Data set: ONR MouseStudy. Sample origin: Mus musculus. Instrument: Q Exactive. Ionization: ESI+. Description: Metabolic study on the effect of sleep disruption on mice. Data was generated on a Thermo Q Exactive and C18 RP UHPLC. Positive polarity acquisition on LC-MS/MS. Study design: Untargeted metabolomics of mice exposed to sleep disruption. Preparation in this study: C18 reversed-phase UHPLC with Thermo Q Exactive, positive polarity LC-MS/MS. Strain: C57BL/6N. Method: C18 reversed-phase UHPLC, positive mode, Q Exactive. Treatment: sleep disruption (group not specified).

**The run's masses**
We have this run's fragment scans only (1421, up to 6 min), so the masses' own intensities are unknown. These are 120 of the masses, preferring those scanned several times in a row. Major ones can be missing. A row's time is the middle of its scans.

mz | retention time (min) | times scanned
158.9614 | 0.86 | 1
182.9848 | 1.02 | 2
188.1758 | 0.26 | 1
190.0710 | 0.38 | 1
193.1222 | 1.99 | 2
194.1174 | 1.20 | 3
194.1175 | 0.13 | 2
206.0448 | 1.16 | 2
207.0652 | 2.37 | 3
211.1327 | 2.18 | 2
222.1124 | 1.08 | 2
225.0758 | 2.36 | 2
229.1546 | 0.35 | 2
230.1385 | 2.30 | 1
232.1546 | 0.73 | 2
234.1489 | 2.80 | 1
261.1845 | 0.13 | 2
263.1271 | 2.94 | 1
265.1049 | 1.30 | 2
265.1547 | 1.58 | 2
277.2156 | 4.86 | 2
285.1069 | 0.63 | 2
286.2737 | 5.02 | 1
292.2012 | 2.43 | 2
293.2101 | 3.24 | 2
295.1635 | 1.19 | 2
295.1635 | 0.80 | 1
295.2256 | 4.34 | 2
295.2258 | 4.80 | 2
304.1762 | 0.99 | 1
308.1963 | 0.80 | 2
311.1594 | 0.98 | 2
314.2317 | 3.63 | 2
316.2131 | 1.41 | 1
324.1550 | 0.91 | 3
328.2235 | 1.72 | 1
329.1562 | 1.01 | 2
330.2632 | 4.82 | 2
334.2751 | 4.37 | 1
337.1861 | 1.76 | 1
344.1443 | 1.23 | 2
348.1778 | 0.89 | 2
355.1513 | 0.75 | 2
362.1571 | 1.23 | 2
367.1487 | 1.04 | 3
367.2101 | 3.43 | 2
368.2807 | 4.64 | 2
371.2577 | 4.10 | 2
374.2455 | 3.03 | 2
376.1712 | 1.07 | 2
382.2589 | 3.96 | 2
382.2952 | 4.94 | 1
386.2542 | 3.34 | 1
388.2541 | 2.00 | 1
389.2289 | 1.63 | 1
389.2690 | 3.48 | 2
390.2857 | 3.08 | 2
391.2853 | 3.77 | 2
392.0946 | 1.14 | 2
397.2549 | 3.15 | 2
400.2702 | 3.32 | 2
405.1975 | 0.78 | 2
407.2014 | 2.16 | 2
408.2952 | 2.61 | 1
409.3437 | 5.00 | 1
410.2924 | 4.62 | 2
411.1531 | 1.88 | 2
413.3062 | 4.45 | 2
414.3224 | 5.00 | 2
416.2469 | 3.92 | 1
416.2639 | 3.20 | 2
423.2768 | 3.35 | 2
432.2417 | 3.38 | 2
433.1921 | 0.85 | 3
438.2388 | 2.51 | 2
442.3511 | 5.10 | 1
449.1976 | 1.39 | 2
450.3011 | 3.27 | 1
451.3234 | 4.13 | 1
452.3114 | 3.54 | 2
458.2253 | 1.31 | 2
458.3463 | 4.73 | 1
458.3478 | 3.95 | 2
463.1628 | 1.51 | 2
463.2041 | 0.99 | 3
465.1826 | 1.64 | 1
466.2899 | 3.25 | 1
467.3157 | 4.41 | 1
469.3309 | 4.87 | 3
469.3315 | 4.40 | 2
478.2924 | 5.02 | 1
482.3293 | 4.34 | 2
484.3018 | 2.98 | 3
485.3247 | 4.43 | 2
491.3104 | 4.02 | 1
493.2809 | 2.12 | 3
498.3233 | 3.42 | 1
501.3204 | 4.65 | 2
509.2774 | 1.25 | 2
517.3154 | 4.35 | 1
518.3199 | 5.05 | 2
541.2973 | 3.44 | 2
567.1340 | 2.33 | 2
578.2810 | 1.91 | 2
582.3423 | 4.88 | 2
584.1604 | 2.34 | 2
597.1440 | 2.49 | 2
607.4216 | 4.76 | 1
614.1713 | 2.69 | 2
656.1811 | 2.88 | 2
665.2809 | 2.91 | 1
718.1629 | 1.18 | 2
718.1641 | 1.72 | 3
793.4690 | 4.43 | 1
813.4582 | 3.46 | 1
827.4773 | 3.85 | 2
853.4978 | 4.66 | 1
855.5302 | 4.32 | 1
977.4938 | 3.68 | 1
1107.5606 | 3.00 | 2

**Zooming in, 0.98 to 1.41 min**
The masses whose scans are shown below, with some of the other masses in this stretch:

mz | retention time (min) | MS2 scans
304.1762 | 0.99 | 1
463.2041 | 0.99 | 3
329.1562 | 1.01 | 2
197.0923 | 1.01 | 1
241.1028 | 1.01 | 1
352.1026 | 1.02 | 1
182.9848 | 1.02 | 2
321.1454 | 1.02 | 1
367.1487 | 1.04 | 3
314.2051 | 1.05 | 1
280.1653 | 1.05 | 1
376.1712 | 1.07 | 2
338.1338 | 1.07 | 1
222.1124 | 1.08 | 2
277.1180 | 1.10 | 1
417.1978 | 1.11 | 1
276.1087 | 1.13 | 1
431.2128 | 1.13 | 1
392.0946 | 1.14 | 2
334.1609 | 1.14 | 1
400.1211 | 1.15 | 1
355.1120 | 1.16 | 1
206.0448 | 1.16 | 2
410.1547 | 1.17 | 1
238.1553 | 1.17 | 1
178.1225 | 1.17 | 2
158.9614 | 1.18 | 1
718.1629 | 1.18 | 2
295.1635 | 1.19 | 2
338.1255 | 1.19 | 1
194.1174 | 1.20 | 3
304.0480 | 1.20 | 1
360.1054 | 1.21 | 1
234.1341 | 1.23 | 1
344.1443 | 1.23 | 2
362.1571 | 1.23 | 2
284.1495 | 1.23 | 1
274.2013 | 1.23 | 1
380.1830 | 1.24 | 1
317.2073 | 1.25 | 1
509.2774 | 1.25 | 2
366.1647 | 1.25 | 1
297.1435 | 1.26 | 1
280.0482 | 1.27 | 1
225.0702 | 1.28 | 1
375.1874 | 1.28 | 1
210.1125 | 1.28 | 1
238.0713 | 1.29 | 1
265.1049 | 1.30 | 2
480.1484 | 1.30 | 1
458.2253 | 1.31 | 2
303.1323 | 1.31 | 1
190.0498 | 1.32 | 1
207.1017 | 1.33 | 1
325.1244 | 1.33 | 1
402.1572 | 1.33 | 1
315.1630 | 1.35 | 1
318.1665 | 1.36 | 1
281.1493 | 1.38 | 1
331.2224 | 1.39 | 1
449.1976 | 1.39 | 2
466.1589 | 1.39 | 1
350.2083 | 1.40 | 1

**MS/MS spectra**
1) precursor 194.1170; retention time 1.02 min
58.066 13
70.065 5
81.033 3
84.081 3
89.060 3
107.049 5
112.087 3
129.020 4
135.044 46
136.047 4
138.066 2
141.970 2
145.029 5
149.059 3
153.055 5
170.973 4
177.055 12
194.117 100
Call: Likely formula C11H15NO2 ([M+H]+, ion C11H16NO2+). Estimated probability 0.82.
Fragment ions:
m/z 194.117 C11H16NO2+ (precursor)
m/z 149.059 C9H9O2+ (C2H7N lost)
m/z 135.044 C8H7O2+ (C3H9N lost)
m/z 107.049 C7H7O+ (C4H9NO lost)
m/z 84.081 C5H10N+ (C6H6O2 lost)
m/z 81.033 C5H5O+ (C6H11NO lost)
m/z 70.065 C4H8N+ (C7H8O2 lost)
m/z 58.066 C3H8N+ (C8H8O2 lost)

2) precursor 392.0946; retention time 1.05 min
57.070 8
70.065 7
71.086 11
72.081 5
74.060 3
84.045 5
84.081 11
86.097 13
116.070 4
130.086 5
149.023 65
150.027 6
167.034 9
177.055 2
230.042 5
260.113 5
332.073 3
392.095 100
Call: By mass alone: 116.070 C5H10NO2+, 86.097 C5H12N+, 84.081 C5H10N+, 84.045 C4H6NO+, 72.081 C4H10N+, 71.086 C5H11+, 70.065 C4H8N+, 57.070 C4H9+. Formula candidates: C14H22N3O6S2+ 0.17; C16H19NNaO9+ 0.16. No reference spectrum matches.

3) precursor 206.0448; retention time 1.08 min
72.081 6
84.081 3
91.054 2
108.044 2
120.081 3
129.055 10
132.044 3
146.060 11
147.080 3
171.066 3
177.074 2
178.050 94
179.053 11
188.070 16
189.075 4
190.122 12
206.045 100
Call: Likely xanthurenic acid, O=C(O)c1cc(O)c2cccc(O)c2n1 (C10H7NO4, [M+H]+). Estimated probability 0.72. Likely class: Quinolines and derivatives.
Fragment ions:
m/z 206.045 C10H8NO4+ (precursor)
m/z 178.050 C9H8NO3+ (CO lost)
Ranked candidates for C10H7NO4 [M+H]+:
xanthurenic acid, O=C(O)c1cc(O)c2cccc(O)c2n1: 0.72
other: 0.28

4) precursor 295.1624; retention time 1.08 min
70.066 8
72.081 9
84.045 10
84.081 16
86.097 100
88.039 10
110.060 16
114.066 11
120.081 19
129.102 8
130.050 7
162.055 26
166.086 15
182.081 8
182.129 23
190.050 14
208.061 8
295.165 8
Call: Likely formula C15H22N2O4 ([M+H]+, ion C15H23N2O4+). Estimated probability 0.75.
Fragment ions:
m/z 295.165 C15H23N2O4+ (precursor)
m/z 208.061 C10H10NO4+ (C5H13N lost)
m/z 182.081 C9H12NO3+ (C6H11NO lost)
m/z 166.086 C9H12NO2+ (C6H11NO2 lost)
m/z 162.055 C9H8NO2+ (C6H15NO2 lost)
m/z 130.050 C5H8NO3+ (C10H15NO lost)
m/z 129.102 C6H13N2O+ (C9H10O3 lost)
m/z 120.081 C8H10N+ (C7H13NO4 lost)
m/z 110.060 C6H8NO+ (C9H15NO3 lost)
m/z 88.039 C3H6NO2+
m/z 86.097 C5H12N+
m/z 84.081 C5H10N+
m/z 84.045 C4H6NO+
m/z 72.081 C4H10N+
m/z 70.066 C4H8N+

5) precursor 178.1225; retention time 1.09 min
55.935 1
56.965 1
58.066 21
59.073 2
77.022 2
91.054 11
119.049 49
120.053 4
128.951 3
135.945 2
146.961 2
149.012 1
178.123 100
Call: Composition C11H16NO+; not identified further. This scan alone may not settle the call. Estimated probability 0.98.
Fragment ions:
m/z 178.123 C11H16NO+ (precursor)
m/z 119.049 C8H7O+ (C3H9N lost)
m/z 91.054 C7H7+ (C4H9NO lost)
m/z 58.066 C3H8N+ (C8H8O lost)
Ranked candidates for C11H16NO [M]+:
(2-formylphenyl)methyl-trimethylazanium, C[N+](C)(C)Cc1ccccc1C=O: 0.34
(3-formylphenyl)methyl-trimethylazanium, C[N+](C)(C)Cc1cccc(C=O)c1: 0.17
trimethyl(phenacyl)azanium, C[N+](C)(C)CC(=O)c1ccccc1: 0.07
(4-formylphenyl)methyl-trimethylazanium, C[N+](C)(C)Cc1ccc(C=O)cc1: 0.05
other: 0.37

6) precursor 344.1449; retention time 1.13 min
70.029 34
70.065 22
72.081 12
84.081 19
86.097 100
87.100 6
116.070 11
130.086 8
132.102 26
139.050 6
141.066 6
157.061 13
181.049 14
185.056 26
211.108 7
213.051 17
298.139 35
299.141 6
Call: Likely formula C14H21N3O7 ([M+H]+, ion C14H22N3O7+). This scan alone may not settle the call. Estimated probability 0.80.
Fragment ions:
m/z 298.139 C13H20N3O5+ (CH2O2 lost)
m/z 213.051 C8H9N2O5+ (C6H13NO2 lost)
m/z 211.108 C10H15N2O3+ (C4H7NO4 lost)
m/z 185.056 C7H9N2O4+ (C7H13NO3 lost)
m/z 181.049 C9H9O4+ (C5H13N3O3 lost)
m/z 157.061 C6H9N2O3+ (C8H13NO4 lost)
m/z 141.066 C6H9N2O2+
m/z 139.050 C6H7N2O2+
m/z 132.102 C6H14NO2+
m/z 130.086 C6H12NO2+
m/z 116.070 C5H10NO2+
m/z 86.097 C5H12N+
m/z 84.081 C5H10N+
m/z 72.081 C4H10N+
m/z 70.065 C4H8N+
m/z 70.029 C3H4NO+

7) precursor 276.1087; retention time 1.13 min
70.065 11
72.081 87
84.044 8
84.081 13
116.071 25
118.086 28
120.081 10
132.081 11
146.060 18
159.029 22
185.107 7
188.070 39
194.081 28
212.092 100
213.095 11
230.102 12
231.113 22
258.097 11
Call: Likely formula C11H17NO7 ([M+H]+, ion C11H18NO7+). Estimated probability 0.94. Likely class: Carboxylic acids and derivatives.
Fragment ions:
m/z 258.097 C11H16NO6+ (H2O lost)
m/z 230.102 C10H16NO5+ (CH2O2 lost)
m/z 212.092 C10H14NO4+ (CH2O2 + H2O lost)
m/z 194.081 C10H12NO3+
m/z 159.029 C6H7O5+ (C5H11NO2 lost)
m/z 146.060 C9H8NO+
m/z 132.081 C9H10N+
m/z 120.081 C8H10N+ (C3H8O7 lost)
m/z 118.086 C5H12NO2+ (C6H6O5 lost)
m/z 116.071 C5H10NO2+ (C6H8O5 lost)
m/z 84.081 C5H10N+ (C6H8O7 lost)
m/z 84.044 C4H6NO+ (C7H12O6 lost)
m/z 72.081 C4H10N+
m/z 70.065 C4H8N+
Ranked candidates for C11H17NO7 [M+H]+:
CC(C)C(NC(=O)C(CC(=O)O)CC(=O)O)C(=O)O (in silico): 0.06
CC(C)C(NC(=O)CC(CC(=O)O)C(=O)O)C(=O)O (in silico): 0.05
other: 0.89

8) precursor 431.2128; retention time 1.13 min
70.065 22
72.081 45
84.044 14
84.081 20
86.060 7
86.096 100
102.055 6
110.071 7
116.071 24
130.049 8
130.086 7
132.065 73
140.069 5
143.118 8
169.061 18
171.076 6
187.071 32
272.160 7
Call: Likely formula C18H30N4O8 ([M+H]+, ion C18H31N4O8+). Estimated probability 0.96.
Fragment ions:
m/z 272.160 C12H22N3O4+ (C6H9NO4 lost)
m/z 187.071 C7H11N2O4+
m/z 171.076 C7H11N2O3+
m/z 169.061 C7H9N2O3+
m/z 143.118 C7H15N2O+
m/z 132.065 C5H10NO3+
m/z 130.086 C6H12NO2+
m/z 130.049 C5H8NO3+
m/z 116.071 C5H10NO2+
m/z 110.071 C5H8N3+
m/z 102.055 C4H8NO2+
m/z 86.096 C5H12N+
m/z 86.060 C4H8NO+
m/z 84.081 C5H10N+
m/z 84.044 C4H6NO+
m/z 72.081 C4H10N+
m/z 70.065 C4H8N+

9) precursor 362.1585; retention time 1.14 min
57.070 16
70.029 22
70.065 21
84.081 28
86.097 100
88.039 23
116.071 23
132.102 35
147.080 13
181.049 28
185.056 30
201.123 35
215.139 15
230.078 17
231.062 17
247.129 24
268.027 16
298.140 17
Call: By mass alone: 116.071 C5H10NO2+, 88.039 C3H6NO2+, 86.097 C5H12N+, 84.081 C5H10N+, 70.065 C4H8N+, 70.029 C3H4NO+, 57.070 C4H9+. No formula scored well. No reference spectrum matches.

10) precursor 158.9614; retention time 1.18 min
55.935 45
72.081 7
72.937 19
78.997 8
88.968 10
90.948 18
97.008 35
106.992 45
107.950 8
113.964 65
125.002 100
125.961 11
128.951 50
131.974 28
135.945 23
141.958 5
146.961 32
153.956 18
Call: Reads as salt cluster ion. Estimated probability 0.80.

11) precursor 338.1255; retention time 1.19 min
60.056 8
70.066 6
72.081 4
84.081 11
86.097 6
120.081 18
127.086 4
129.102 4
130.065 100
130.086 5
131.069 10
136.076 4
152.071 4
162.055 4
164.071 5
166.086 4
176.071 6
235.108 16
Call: Likely formula C16H19NO7 ([M+H]+, ion C16H20NO7+). Estimated probability 0.94.
Fragment ions:
m/z 176.071 C10H10NO2+ (C6H10O5 lost)
m/z 164.071 C9H10NO2+ (C7H10O5 lost)
m/z 162.055 C9H8NO2+ (C7H12O5 lost)
m/z 136.076 C8H10NO+
m/z 130.086 C6H12NO2+
m/z 130.065 C9H8N+
m/z 120.081 C8H10N+
m/z 86.097 C5H12N+
m/z 84.081 C5H10N+
m/z 72.081 C4H10N+
m/z 70.066 C4H8N+
Ranked candidates for C16H19NO7 [M+H]+:
1-DL-(Indole-3-acetyl)-myo-inositol, O=C(Cc1c[nH]c2ccccc12)OC1C(O)C(O)C(O)C(O)C1O: 0.21
Iaa-glucose, O=C(Cc1c[nH]c2ccccc12)OC1OC(CO)C(O)C(O)C1O: 0.11
other: 0.68

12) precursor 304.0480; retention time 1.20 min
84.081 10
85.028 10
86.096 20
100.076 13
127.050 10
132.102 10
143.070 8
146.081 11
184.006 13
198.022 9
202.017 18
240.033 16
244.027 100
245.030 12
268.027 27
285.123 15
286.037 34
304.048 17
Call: Best ion formula, uncertain: C11H14NO7S+. Estimated probability 0.74.
Fragment ions:
m/z 304.048 C11H14NO7S+ (precursor)
m/z 286.037 C11H12NO6S+ (H2O lost)
m/z 268.027 C11H10NO5S+ (2 H2O lost)
m/z 244.027 C9H10NO5S+ (C2H4O2 lost)
m/z 240.033 C10H10NO4S+ (CH2O2 + H2O lost)
m/z 202.017 C7H8NO4S+ (C4H6O3 lost)
m/z 198.022 C8H8NO3S+ (C3H6O4 lost)
m/z 184.006 C7H6NO3S+ (C4H8O4 lost)
m/z 143.070 C7H11O3+ (C4H3NO4S lost)
m/z 100.076 C5H10NO+
m/z 85.028 C4H5O2+
m/z 84.081 C5H10N+

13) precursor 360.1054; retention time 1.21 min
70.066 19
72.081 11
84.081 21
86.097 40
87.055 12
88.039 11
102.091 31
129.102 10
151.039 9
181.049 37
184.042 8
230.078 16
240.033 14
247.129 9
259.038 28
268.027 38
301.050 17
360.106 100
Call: Likely formula C16H19NO7 ([M+Na]+, ion C16H19NNaO7+). This ion alone may not settle the call. Estimated probability 0.91.
Fragment ions:
m/z 360.106 C16H19NNaO7+ (precursor)
m/z 230.078 C11H13NNaO3+ (C5H6O4 lost)
m/z 181.049 C9H9O4+ (C7H10NNaO3 lost)
m/z 151.039 C8H7O3+
m/z 102.091 C5H12NO+
m/z 88.039 C3H6NO2+
m/z 86.097 C5H12N+
m/z 84.081 C5H10N+
m/z 72.081 C4H10N+
m/z 70.066 C4H8N+

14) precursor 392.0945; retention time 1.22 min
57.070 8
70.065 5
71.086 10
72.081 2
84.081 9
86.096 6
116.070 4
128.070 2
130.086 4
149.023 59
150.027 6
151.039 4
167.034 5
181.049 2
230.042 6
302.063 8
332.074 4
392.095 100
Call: Likely formula C16H19NO9 ([M+Na]+, ion C16H19NNaO9+). This ion alone may not settle the call. Estimated probability 0.88.
Fragment ions:
m/z 392.095 C16H19NNaO9+ (precursor)
m/z 332.074 C14H15NNaO7+ (C2H4O2 lost)
m/z 302.063 C13H13NNaO6+ (C3H6O3 lost)
m/z 230.042 C10H9NNaO4+ (C6H10O5 lost)
m/z 167.034 C8H7O4+
m/z 151.039 C8H7O3+
m/z 149.023 C8H5O3+
m/z 130.086 C6H12NO2+
m/z 116.070 C5H10NO2+
m/z 86.096 C5H12N+
m/z 84.081 C5H10N+
m/z 71.086 C5H11+
m/z 70.065 C4H8N+
m/z 57.070 C4H9+

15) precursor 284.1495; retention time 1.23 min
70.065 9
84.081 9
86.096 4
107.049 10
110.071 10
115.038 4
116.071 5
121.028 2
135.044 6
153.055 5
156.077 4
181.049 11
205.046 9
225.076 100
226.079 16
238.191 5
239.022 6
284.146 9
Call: Likely formula C14H22NO5 ([M]+, ion C14H22NO5+). Estimated probability 0.92.
Fragment ions:
m/z 284.146 C14H22NO5+ (precursor)
m/z 225.076 C11H13O5+ (C3H9N lost)
m/z 181.049 C9H9O4+ (C5H13NO lost)
m/z 153.055 C8H9O3+ (C6H13NO2 lost)
m/z 135.044 C8H7O2+ (C6H15NO3 lost)
m/z 116.071 C5H10NO2+ (C9H12O3 lost)
m/z 107.049 C7H7O+ (C7H15NO4 lost)
m/z 86.096 C5H12N+ (C9H10O5 lost)
m/z 84.081 C5H10N+
m/z 70.065 C4H8N+
Ranked candidates for C14H22NO5 [M]+:
COc1cc(C(=O)OCC[N+](C)(C)C)cc(OC)c1O (in silico): 0.21
other: 0.79

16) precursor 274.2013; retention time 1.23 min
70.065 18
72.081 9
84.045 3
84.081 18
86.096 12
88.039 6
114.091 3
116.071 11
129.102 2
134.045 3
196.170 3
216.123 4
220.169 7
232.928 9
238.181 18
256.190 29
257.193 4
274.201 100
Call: Likely formula C14H27NO4 ([M+H]+, ion C14H28NO4+). Estimated probability 0.72.
Fragment ions:
m/z 274.201 C14H28NO4+ (precursor)
m/z 256.190 C14H26NO3+ (H2O lost)
m/z 238.181 C14H24NO2+ (2 H2O lost)
m/z 220.169 C14H22NO+ (3 H2O lost)
m/z 216.123 C10H18NO4+ (C4H10 lost)
m/z 196.170 C12H22NO+ (C2H6O3 lost)
m/z 134.045 C4H8NO4+ (C10H20 lost)
m/z 116.071 C5H10NO2+ (C9H18O2 lost)
m/z 114.091 C6H12NO+ (C8H16O3 lost)
m/z 88.039 C3H6NO2+ (C11H22O2 lost)
m/z 86.096 C5H12N+ (C9H16O4 lost)
m/z 84.081 C5H10N+ (C9H18O4 lost)
m/z 84.045 C4H6NO+ (C10H22O3 lost)
m/z 72.081 C4H10N+
m/z 70.065 C4H8N+

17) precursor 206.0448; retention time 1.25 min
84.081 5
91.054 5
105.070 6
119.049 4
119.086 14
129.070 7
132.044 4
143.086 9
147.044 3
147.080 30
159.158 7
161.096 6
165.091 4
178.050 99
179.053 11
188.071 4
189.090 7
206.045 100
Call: Likely xanthurenic acid, O=C(O)c1cc(O)c2cccc(O)c2n1 (C10H7NO4, [M+H]+). Estimated probability 0.89.
Fragment ions:
m/z 206.045 C10H8NO4+ (precursor)
m/z 178.050 C9H8NO3+ (CO lost)
m/z 91.054 C7H7+ (C3HNO4 lost)
Ranked candidates for C10H7NO4 [M+H]+:
xanthurenic acid, O=C(O)c1cc(O)c2cccc(O)c2n1: 0.89
other: 0.11

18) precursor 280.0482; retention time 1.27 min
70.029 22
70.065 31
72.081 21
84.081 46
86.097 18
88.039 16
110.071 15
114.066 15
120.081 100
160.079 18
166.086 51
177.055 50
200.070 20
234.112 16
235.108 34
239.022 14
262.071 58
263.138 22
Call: By mass alone: 120.081 C8H10N+, 88.039 C3H6NO2+, 86.097 C5H12N+, 84.081 C5H10N+, 72.081 C4H10N+, 70.065 C4H8N+, 70.029 C3H4NO+. No formula scored well. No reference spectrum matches.

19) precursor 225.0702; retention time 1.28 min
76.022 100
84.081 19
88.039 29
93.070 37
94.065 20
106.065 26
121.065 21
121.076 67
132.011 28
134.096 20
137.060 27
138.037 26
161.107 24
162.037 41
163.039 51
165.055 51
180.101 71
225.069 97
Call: By mass alone: 161.107 C10H13N2+, 134.096 C9H12N+, 121.076 C7H9N2+, 106.065 C7H8N+, 94.065 C6H8N+, 93.070 C7H9+, 88.039 C3H6NO2+, 84.081 C5H10N+. No formula scored well. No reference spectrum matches.

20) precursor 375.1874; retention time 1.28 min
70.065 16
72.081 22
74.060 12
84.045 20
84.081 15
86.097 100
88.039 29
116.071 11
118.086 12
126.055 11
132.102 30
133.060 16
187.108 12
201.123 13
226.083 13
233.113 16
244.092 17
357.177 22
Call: Likely formula C15H26N4O7 ([M+H]+, ion C15H27N4O7+). Estimated probability 0.95. Likely class: Carboxylic acids and derivatives.
Fragment ions:
m/z 357.177 C15H25N4O6+ (H2O lost)
m/z 244.092 C9H14N3O5+ (C6H13NO2 lost)
m/z 233.113 C9H17N2O5+ (C6H10N2O2 lost)
m/z 226.083 C9H12N3O4+ (C6H15NO3 lost)
m/z 201.123 C9H17N2O3+ (C6H10N2O4 lost)
m/z 187.108 C8H15N2O3+ (C7H12N2O4 lost)
m/z 133.060 C4H9N2O3+
m/z 132.102 C6H14NO2+
m/z 126.055 C6H8NO2+
m/z 118.086 C5H12NO2+
m/z 116.071 C5H10NO2+
m/z 88.039 C3H6NO2+
m/z 86.097 C5H12N+
m/z 84.081 C5H10N+
m/z 84.045 C4H6NO+
m/z 74.060 C3H8NO+
m/z 72.081 C4H10N+
m/z 70.065 C4H8N+

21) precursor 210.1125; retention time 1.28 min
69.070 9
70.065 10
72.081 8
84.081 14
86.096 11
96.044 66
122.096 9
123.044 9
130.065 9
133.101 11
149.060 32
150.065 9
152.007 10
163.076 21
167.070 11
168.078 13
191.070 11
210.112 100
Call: Composition C11H16NO3+; not identified further. Estimated probability 0.99.
Fragment ions:
m/z 210.112 C11H16NO3+ (precursor)
m/z 168.078 C9H12O3+•
m/z 167.070 C9H11O3+ (C2H5N lost)
m/z 163.076 C10H11O2+ (CH5NO lost)
m/z 149.060 C9H9O2+ (C2H7NO lost)
m/z 133.101 C10H13+ (CH3NO3 lost)
m/z 130.065 C9H8N+
m/z 123.044 C7H7O2+ (C4H9NO lost)
m/z 122.096 C8H12N+ (C3H4O3 lost)
m/z 96.044 C5H6NO+ (C6H10O2 lost)
m/z 86.096 C5H12N+ (C6H4O3 lost)
m/z 84.081 C5H10N+ (C6H6O3 lost)
m/z 72.081 C4H10N+ (C7H6O3 lost)
m/z 70.065 C4H8N+ (C7H8O3 lost)
m/z 69.070 C5H9+ (C6H7NO3 lost)

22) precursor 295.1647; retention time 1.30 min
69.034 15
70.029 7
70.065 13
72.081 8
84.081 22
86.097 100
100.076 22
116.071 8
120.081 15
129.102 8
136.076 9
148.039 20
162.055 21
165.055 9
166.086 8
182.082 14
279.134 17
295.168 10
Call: [M+H]+ of C15H22N2O4; probably H-Leu-Tyr-OH, CC(C)CC(N)C(=O)NC(Cc1ccc(O)cc1)C(=O)O or a near isomer. Estimated probability 0.80. Likely class: Carboxylic acids and derivatives.
Fragment ions:
m/z 295.168 C15H23N2O4+ (precursor)
m/z 279.134 C14H19N2O4+ (CH4 lost)
m/z 182.082 C9H12NO3+ (C6H11NO lost)
m/z 166.086 C9H12NO2+ (C6H11NO2 lost)
m/z 165.055 C9H9O3+ (C6H14N2O lost)
m/z 162.055 C9H8NO2+ (C6H15NO2 lost)
m/z 148.039 C8H6NO2+ (C7H17NO2 lost)
m/z 136.076 C8H10NO+ (C7H13NO3 lost)
m/z 129.102 C6H13N2O+ (C9H10O3 lost)
m/z 120.081 C8H10N+ (C7H13NO4 lost)
m/z 116.071 C5H10NO2+ (C10H13NO2 lost)
m/z 100.076 C5H10NO+ (C10H13NO3 lost)
m/z 86.097 C5H12N+
m/z 84.081 C5H10N+
m/z 72.081 C4H10N+
m/z 70.065 C4H8N+
m/z 70.029 C3H4NO+
m/z 69.034 C4H5O+
Ranked candidates for C15H22N2O4 [M+H]+:
H-Leu-Tyr-OH, CC(C)CC(N)C(=O)NC(Cc1ccc(O)cc1)C(=O)O: 0.31
Ile-Tyr, CCC(C)C(N)C(=O)NC(Cc1ccc(O)cc1)C(=O)O: 0.09
other: 0.60

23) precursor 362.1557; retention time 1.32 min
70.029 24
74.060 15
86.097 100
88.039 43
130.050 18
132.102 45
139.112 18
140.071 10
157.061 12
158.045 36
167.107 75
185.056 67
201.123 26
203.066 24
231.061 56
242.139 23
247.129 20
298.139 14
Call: Likely formula C14H23N3O8 ([M+H]+, ion C14H24N3O8+). Estimated probability 0.98.
Fragment ions:
m/z 298.139 C13H20N3O5+ (CH2O2 + H2O lost)
m/z 247.129 C10H19N2O5+ (C4H5NO3 lost)
m/z 242.139 C12H20NO4+ (C2H4N2O4 lost)
m/z 231.061 C8H11N2O6+ (C6H13NO2 lost)
m/z 203.066 C7H11N2O5+ (C7H13NO3 lost)
m/z 201.123 C9H17N2O3+ (C5H7NO5 lost)
m/z 185.056 C7H9N2O4+ (C7H15NO4 lost)
m/z 167.107 C10H15O2+ (C4H9N3O6 lost)
m/z 158.045 C6H8NO4+
m/z 157.061 C6H9N2O3+
m/z 140.071 C7H10NO2+
m/z 139.112 C9H15O+
m/z 132.102 C6H14NO2+
m/z 130.050 C5H8NO3+
m/z 88.039 C3H6NO2+
m/z 86.097 C5H12N+
m/z 74.060 C3H8NO+
m/z 70.029 C3H4NO+
Ranked candidates for C14H23N3O8 [M+H]+:
Asp-Asp-Leu, CC(C)CC(NC(=O)C(CC(=O)O)NC(=O)C(N)CC(=O)O)C(=O)O: 0.08
Asp-Asp-Ile, CCC(C)C(NC(=O)C(CC(=O)O)NC(=O)C(N)CC(=O)O)C(=O)O: 0.07
other: 0.85

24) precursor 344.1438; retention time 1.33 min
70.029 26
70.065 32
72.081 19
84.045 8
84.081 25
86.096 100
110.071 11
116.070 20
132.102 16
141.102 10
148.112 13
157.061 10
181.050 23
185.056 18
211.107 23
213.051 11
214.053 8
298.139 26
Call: Best ion formula, uncertain: C14H22N3O7+. This ion alone may not settle the call. Estimated probability 0.67.
Fragment ions:
m/z 298.139 C13H20N3O5+ (CH2O2 lost)
m/z 213.051 C8H9N2O5+ (C6H13NO2 lost)
m/z 211.107 C10H15N2O3+ (C4H7NO4 lost)
m/z 185.056 C7H9N2O4+ (C7H13NO3 lost)
m/z 181.050 C9H9O4+ (C5H13N3O3 lost)
m/z 157.061 C6H9N2O3+ (C8H13NO4 lost)
m/z 148.112 C10H14N+ (C4H8N2O7 lost)
m/z 141.102 C7H13N2O+
m/z 132.102 C6H14NO2+
m/z 116.070 C5H10NO2+
m/z 110.071 C5H8N3+
m/z 86.096 C5H12N+
m/z 84.081 C5H10N+
m/z 84.045 C4H6NO+
m/z 72.081 C4H10N+
m/z 70.065 C4H8N+
m/z 70.029 C3H4NO+

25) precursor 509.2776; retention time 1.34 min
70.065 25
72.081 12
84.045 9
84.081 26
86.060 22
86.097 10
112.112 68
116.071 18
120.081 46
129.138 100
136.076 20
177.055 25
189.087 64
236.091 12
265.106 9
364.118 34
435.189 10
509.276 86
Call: Likely formula C28H36N4O5 ([M+H]+, ion C28H37N4O5+). This scan alone may not settle the call. Estimated probability 0.86.
Fragment ions:
m/z 509.276 C28H37N4O5+ (precursor)
m/z 435.189 C25H27N2O5+ (C3H10N2 lost)
m/z 364.118 C21H18NO5+ (C7H19N3 lost)
m/z 236.091 C12H14NO4+
m/z 189.087 C7H13N2O4+
m/z 177.055 C10H9O3+
m/z 136.076 C8H10NO+
m/z 129.138 C7H17N2+
m/z 120.081 C8H10N+
m/z 116.071 C5H10NO2+
m/z 112.112 C7H14N+
m/z 86.097 C5H12N+
m/z 86.060 C4H8NO+
m/z 84.081 C5H10N+
m/z 84.045 C4H6NO+
m/z 72.081 C4H10N+
m/z 70.065 C4H8N+

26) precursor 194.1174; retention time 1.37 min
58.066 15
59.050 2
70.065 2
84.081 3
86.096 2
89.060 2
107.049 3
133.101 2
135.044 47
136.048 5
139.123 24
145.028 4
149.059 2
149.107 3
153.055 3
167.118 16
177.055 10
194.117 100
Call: Likely formula C11H15NO2 ([M+H]+, ion C11H16NO2+). Estimated probability 0.82.
Fragment ions:
m/z 194.117 C11H16NO2+ (precursor)
m/z 149.059 C9H9O2+ (C2H7N lost)
m/z 135.044 C8H7O2+ (C3H9N lost)
m/z 133.101 C10H13+ (CH3NO2 lost)
m/z 107.049 C7H7O+ (C4H9NO lost)
m/z 86.096 C5H12N+ (C6H4O2 lost)
m/z 84.081 C5H10N+ (C6H6O2 lost)
m/z 70.065 C4H8N+ (C7H8O2 lost)
m/z 59.050 C3H7O+ (C8H9NO lost)
m/z 58.066 C3H8N+ (C8H8O2 lost)

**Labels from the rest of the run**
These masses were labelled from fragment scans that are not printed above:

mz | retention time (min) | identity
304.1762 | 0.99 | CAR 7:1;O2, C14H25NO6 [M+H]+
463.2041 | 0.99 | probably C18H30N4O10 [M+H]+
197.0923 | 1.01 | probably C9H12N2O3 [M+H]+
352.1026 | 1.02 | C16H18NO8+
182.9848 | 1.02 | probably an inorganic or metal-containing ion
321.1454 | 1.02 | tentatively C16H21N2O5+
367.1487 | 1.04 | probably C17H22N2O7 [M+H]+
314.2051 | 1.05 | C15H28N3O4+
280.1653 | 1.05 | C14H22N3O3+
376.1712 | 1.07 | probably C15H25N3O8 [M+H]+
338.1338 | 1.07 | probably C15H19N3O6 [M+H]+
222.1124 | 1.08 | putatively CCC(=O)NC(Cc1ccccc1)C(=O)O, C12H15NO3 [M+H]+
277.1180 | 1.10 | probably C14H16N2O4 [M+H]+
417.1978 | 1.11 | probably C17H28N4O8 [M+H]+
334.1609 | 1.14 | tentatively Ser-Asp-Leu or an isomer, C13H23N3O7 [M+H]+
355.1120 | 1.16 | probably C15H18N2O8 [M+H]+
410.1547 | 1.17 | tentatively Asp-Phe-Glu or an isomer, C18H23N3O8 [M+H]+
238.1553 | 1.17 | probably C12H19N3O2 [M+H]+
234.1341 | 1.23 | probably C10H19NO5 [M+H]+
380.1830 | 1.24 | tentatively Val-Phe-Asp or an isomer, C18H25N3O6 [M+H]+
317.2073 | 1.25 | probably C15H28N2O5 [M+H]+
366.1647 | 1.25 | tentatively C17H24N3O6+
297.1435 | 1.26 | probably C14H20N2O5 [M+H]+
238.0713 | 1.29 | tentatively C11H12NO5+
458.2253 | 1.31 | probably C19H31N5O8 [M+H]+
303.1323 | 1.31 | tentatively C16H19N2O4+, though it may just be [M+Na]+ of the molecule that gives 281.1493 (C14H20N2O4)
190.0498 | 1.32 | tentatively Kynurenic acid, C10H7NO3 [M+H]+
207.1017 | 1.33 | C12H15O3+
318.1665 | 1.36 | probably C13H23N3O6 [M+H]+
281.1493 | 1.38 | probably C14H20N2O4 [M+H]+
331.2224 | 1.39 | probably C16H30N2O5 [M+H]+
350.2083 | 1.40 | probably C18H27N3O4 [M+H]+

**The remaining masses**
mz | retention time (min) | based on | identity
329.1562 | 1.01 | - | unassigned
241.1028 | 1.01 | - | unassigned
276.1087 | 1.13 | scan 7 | probably C11H17NO7 [M+H]+
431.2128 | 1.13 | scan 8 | probably C18H30N4O8 [M+H]+
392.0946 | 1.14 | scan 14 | probably C16H19NO9 [M+Na]+
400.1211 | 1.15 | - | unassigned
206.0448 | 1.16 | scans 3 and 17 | likely xanthurenic acid, C10H7NO4 [M+H]+
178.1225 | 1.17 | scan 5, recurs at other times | probably C11H16NO+ (perhaps background, or a peak's tail)
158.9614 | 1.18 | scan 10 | probably a salt cluster ion
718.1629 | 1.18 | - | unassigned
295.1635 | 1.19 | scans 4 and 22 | likely H-Leu-Tyr-OH or an isomer, C15H22N2O4 [M+H]+
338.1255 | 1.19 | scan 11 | probably C16H19NO7 [M+H]+
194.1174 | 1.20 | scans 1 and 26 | probably C11H15NO2 [M+H]+
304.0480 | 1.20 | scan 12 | tentatively C11H14NO7S+
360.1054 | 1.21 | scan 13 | probably C16H19NO7 [M+Na]+
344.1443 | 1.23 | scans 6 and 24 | probably C14H21N3O7 [M+H]+
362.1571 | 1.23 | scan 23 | probably C14H23N3O8 [M+H]+
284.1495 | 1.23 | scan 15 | probably C14H22NO5 [M]+
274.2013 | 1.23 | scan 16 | probably C14H27NO4 [M+H]+
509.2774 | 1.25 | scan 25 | probably C28H36N4O5 [M+H]+
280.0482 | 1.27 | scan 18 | unassigned
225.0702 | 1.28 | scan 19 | unassigned
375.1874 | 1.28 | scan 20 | probably C15H26N4O7 [M+H]+
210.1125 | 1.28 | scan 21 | C11H16NO3+
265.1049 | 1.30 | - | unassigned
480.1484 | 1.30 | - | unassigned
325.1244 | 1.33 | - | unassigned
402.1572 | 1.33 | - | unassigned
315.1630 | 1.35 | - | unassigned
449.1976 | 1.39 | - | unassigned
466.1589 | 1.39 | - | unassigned